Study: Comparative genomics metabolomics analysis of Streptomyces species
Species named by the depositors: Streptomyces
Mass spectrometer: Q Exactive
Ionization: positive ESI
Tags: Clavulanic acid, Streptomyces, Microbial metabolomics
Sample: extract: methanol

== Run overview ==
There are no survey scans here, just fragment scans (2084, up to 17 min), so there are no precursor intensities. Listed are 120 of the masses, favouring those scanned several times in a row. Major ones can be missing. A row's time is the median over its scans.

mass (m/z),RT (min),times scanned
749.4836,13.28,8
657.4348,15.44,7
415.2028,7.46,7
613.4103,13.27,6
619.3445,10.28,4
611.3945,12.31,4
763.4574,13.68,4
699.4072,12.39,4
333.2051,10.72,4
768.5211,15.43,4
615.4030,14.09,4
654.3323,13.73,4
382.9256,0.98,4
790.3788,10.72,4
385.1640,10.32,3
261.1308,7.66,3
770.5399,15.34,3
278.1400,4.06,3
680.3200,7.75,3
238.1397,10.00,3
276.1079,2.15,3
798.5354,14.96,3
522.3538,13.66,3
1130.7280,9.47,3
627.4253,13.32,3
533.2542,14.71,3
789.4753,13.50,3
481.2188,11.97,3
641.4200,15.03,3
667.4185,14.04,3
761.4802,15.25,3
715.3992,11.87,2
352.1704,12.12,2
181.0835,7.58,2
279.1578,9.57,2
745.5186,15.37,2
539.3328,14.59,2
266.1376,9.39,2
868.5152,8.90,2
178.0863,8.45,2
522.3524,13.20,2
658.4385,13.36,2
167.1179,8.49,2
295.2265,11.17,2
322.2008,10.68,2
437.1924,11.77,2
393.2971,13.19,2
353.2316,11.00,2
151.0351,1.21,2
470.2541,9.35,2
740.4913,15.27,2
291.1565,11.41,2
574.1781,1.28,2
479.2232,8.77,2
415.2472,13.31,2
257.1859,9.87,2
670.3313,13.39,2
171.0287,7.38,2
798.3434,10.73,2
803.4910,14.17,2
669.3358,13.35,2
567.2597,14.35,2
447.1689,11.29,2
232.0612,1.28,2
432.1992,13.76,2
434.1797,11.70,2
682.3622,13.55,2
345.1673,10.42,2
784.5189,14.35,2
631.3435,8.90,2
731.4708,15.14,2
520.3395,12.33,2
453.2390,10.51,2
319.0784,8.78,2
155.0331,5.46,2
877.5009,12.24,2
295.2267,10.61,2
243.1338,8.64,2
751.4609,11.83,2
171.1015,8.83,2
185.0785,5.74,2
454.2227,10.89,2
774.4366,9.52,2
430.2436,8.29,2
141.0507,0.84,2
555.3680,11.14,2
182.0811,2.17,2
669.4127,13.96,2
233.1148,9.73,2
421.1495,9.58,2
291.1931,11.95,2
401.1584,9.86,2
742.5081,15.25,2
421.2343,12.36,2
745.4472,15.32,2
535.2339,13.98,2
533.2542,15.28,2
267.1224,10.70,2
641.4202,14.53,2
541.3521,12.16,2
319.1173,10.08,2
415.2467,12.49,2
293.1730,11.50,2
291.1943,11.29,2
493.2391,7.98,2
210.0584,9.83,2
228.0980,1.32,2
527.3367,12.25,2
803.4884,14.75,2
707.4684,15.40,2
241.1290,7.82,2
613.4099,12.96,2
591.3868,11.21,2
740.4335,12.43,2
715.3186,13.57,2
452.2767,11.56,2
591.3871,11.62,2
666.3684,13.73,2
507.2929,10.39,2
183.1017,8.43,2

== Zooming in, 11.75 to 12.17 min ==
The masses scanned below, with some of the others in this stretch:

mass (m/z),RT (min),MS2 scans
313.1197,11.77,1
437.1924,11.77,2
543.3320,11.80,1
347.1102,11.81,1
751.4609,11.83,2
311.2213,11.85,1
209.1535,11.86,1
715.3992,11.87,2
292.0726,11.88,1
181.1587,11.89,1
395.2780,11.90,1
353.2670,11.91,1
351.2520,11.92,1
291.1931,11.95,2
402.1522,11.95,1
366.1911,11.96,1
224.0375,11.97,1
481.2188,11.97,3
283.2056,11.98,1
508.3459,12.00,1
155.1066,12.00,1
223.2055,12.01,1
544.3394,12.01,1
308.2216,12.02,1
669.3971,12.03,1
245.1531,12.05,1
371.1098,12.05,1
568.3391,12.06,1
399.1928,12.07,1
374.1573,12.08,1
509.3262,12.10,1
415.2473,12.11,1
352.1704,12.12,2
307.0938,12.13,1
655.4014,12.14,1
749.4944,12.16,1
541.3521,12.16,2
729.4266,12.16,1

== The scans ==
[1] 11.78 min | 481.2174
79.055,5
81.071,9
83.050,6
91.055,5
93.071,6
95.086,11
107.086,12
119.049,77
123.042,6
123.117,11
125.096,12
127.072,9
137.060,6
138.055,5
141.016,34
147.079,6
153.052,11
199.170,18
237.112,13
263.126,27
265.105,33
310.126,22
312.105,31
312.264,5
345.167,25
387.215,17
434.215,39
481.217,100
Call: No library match. No formula scored well. Small ions: 125.096 C8H13O+, 123.117 C9H15+, 107.086 C8H11+, 95.086 C7H11+, 81.071 C6H9+.

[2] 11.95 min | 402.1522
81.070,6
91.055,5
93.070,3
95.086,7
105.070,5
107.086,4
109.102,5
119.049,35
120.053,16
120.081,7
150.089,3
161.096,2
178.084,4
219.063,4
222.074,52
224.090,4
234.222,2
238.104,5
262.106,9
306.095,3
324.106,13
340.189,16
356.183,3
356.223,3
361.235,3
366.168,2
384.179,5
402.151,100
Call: C19H25NNaO7+; most likely C19H25NO7 as [M+Na]+. No structure assigned. Another ion of the same compound would help confirm this.

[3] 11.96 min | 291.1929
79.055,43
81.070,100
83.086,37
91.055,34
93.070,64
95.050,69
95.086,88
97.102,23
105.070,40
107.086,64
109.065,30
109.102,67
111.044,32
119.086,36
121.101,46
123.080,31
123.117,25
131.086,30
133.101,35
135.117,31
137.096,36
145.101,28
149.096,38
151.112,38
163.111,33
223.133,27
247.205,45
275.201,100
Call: Ion formula probably C16H28NaO3+. Possibly formed in the source.

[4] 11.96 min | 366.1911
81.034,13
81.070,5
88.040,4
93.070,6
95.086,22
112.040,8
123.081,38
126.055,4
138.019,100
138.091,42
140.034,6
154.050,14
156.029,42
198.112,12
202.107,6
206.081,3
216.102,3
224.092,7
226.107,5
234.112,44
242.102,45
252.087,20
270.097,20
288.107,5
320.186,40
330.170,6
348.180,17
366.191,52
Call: C19H28NO6+; most likely C19H27NO6 as [M+H]+. No structure assigned.
Chance of each structure for C19H27NO6 [M+H]+: Harzianic acid, CCCC=CC=CC(O)=C1C(=O)C(CC(O)(C(=O)O)C(C)C)N(C)C1=O: 45%; not listed: 55%

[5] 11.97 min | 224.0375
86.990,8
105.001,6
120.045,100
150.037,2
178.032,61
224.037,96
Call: [M+H]+ of C10H9NO3S: Dihydroaeruginoic acid, O=C(O)C1CSC(c2ccccc2O)=N1. Likely class: Carboxylic acids and derivatives.
Chance of each structure for C10H9NO3S [M+H]+: Dihydroaeruginoic acid, O=C(O)C1CSC(c2ccccc2O)=N1: 93%; not listed: 7%

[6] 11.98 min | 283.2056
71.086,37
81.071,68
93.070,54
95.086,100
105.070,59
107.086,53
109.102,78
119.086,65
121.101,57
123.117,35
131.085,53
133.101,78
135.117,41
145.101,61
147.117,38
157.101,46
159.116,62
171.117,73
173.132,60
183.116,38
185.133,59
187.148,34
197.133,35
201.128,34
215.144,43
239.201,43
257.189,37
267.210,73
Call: Composition C20H27O+; not identified further.

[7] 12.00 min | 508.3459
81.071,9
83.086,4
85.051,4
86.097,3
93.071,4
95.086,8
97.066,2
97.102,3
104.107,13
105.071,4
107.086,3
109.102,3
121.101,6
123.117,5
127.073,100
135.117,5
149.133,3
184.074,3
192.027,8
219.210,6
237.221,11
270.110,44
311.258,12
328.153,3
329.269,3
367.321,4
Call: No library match. No formula scored well. Small ions: 135.117 C10H15+, 121.101 C9H13+, 104.107 C5H14NO+, 95.086 C7H11+, 81.071 C6H9+.

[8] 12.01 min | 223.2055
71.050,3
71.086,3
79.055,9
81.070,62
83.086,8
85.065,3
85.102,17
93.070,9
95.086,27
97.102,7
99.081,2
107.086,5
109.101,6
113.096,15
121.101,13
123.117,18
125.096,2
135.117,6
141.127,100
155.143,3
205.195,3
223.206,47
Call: Assigned product ions: 141.127 C9H17O+, 81.070 C6H9+. Composition C15H27O+; not identified further.

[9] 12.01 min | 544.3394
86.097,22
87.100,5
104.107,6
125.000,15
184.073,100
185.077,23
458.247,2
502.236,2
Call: Peaks explained: 184.073 C5H15NO4P+, 125.000 C2H6O4P+, 104.107 C5H14NO+, 86.097 C5H12N+. Lipid: LPC 20:4 (C28H50NO7P, [M+H]+).

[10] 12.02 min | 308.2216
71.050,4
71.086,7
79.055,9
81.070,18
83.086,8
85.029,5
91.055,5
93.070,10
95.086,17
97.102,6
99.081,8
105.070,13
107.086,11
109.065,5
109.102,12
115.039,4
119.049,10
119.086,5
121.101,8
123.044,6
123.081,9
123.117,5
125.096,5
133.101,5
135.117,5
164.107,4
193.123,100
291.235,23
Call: Ion formula probably C18H30NO3+. A better scan would help confirm this.

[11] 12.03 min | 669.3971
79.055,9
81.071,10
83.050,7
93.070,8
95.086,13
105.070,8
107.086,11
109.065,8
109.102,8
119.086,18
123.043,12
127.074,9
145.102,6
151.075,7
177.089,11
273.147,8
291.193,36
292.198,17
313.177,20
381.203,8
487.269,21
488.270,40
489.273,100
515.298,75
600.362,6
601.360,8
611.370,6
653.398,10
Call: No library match. No formula scored well. Small ions: 119.086 C9H11+, 107.086 C8H11+, 95.086 C7H11+, 81.071 C6H9+, 79.055 C6H7+.

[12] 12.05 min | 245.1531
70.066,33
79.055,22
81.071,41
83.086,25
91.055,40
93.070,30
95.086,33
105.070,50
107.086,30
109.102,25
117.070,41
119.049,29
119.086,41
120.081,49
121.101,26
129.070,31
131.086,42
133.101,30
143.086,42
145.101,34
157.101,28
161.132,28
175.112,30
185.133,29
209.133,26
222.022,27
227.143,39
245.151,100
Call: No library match. No formula scored well. Mass differences fit H2O to 227.143, 2 H2O to 209.133, C2H4O2 to 185.133. Small ions: 143.086 C11H11+, 131.086 C10H11+, 119.086 C9H11+, 117.070 C9H9+, 105.070 C8H9+.

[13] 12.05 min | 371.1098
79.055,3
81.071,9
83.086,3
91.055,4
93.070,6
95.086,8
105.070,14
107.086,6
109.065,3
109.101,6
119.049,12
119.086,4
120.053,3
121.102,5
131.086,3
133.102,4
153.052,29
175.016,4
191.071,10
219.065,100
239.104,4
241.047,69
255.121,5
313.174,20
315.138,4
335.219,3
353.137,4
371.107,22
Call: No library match. No formula scored well. Small ions: 107.086 C8H11+, 105.070 C8H9+, 95.086 C7H11+, 93.070 C7H9+, 81.071 C6H9+.

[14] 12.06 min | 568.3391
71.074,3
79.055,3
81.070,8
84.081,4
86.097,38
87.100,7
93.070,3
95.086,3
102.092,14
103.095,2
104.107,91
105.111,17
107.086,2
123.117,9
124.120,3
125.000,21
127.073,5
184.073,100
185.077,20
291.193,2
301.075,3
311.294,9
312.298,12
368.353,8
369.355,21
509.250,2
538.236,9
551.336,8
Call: [M+H]+ of LPC 22:6, C30H50NO7P (rule-based lipid annotation).

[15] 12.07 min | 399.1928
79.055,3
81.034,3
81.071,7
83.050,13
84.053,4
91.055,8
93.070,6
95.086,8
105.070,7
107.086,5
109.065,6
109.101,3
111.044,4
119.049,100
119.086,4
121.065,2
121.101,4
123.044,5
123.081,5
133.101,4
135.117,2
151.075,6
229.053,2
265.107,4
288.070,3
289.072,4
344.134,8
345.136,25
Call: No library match. Tentative formulas, best first: C20H32O6P+, score 0.26. Small ions: 105.070 C8H9+, 95.086 C7H11+, 91.055 C7H7+, 83.050 C5H7O+, 81.071 C6H9+.

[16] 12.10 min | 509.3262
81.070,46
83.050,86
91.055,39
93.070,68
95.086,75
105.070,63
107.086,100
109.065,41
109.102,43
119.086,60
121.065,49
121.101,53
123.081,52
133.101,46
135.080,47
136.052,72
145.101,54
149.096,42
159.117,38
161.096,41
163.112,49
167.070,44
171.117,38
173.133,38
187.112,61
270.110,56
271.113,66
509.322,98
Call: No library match. No formula scored well. Small ions: 107.086 C8H11+, 105.070 C8H9+, 95.086 C7H11+, 93.070 C7H9+, 83.050 C5H7O+.

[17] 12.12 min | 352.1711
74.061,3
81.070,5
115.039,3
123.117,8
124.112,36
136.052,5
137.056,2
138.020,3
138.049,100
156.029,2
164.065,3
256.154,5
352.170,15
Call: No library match. No formula scored well. Small ions: 124.112 C8H14N+, 123.117 C9H15+.

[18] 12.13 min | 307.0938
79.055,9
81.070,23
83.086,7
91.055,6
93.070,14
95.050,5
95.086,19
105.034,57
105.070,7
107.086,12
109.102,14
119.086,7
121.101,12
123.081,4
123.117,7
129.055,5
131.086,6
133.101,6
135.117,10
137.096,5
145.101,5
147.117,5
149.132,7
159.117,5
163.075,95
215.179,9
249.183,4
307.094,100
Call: Fragment formulas: 163.075 C10H11O2+, 105.034 C7H5O+, 95.086 C7H11+, 81.070 C6H9+. C17H16NaO4+; most likely C17H16O4 as [M+Na]+. No structure assigned.
Chance of each structure for C17H16O4 [M+Na]+: CC(COC(=O)c1ccccc1)OC(=O)c1ccccc1: 47%; 3-benzoyloxypropyl benzoate, O=C(OCCCOC(=O)c1ccccc1)c1ccccc1: 14%; not listed: 39%

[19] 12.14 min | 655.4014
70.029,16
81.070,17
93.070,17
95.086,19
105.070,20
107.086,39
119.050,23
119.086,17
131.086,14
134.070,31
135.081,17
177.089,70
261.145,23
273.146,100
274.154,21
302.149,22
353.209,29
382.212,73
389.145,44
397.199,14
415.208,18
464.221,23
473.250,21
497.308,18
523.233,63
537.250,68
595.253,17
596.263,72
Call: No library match. No formula scored well. Small ions: 135.081 C9H11O+, 107.086 C8H11+, 105.070 C8H9+, 95.086 C7H11+, 81.070 C6H9+.

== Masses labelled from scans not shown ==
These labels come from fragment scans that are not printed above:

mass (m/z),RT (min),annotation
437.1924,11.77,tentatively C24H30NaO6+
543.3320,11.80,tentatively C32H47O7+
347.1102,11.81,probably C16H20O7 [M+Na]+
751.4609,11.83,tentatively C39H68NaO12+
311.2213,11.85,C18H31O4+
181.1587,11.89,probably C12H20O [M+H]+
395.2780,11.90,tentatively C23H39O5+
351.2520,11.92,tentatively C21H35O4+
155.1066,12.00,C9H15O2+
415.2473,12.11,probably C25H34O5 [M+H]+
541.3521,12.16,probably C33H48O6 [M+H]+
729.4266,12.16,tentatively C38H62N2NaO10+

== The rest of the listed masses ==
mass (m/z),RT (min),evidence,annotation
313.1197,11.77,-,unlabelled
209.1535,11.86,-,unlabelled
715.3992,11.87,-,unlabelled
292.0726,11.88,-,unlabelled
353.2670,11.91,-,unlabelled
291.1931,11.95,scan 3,tentatively C16H28NaO3+
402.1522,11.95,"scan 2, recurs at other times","probably C19H25NO7 [M+Na]+ (perhaps background, or a peak's tail)"
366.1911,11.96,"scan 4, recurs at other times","probably C19H27NO6 [M+H]+ (perhaps background, or a peak's tail)"
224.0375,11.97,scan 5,"Dihydroaeruginoic acid, C10H9NO3S [M+H]+"
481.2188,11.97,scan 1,unlabelled
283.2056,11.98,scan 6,C20H27O+
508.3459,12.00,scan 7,unlabelled
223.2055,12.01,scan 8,C15H27O+
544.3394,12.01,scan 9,"LPC 20:4, C28H50NO7P [M+H]+"
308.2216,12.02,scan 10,tentatively C18H30NO3+
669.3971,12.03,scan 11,unlabelled
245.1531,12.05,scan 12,unlabelled
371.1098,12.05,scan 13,unlabelled
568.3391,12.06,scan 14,"LPC 22:6, C30H50NO7P [M+H]+"
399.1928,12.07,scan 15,unlabelled
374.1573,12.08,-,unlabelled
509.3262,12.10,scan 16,unlabelled
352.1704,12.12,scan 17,unlabelled
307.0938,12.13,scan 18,probably C17H16O4 [M+Na]+
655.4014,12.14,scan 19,unlabelled
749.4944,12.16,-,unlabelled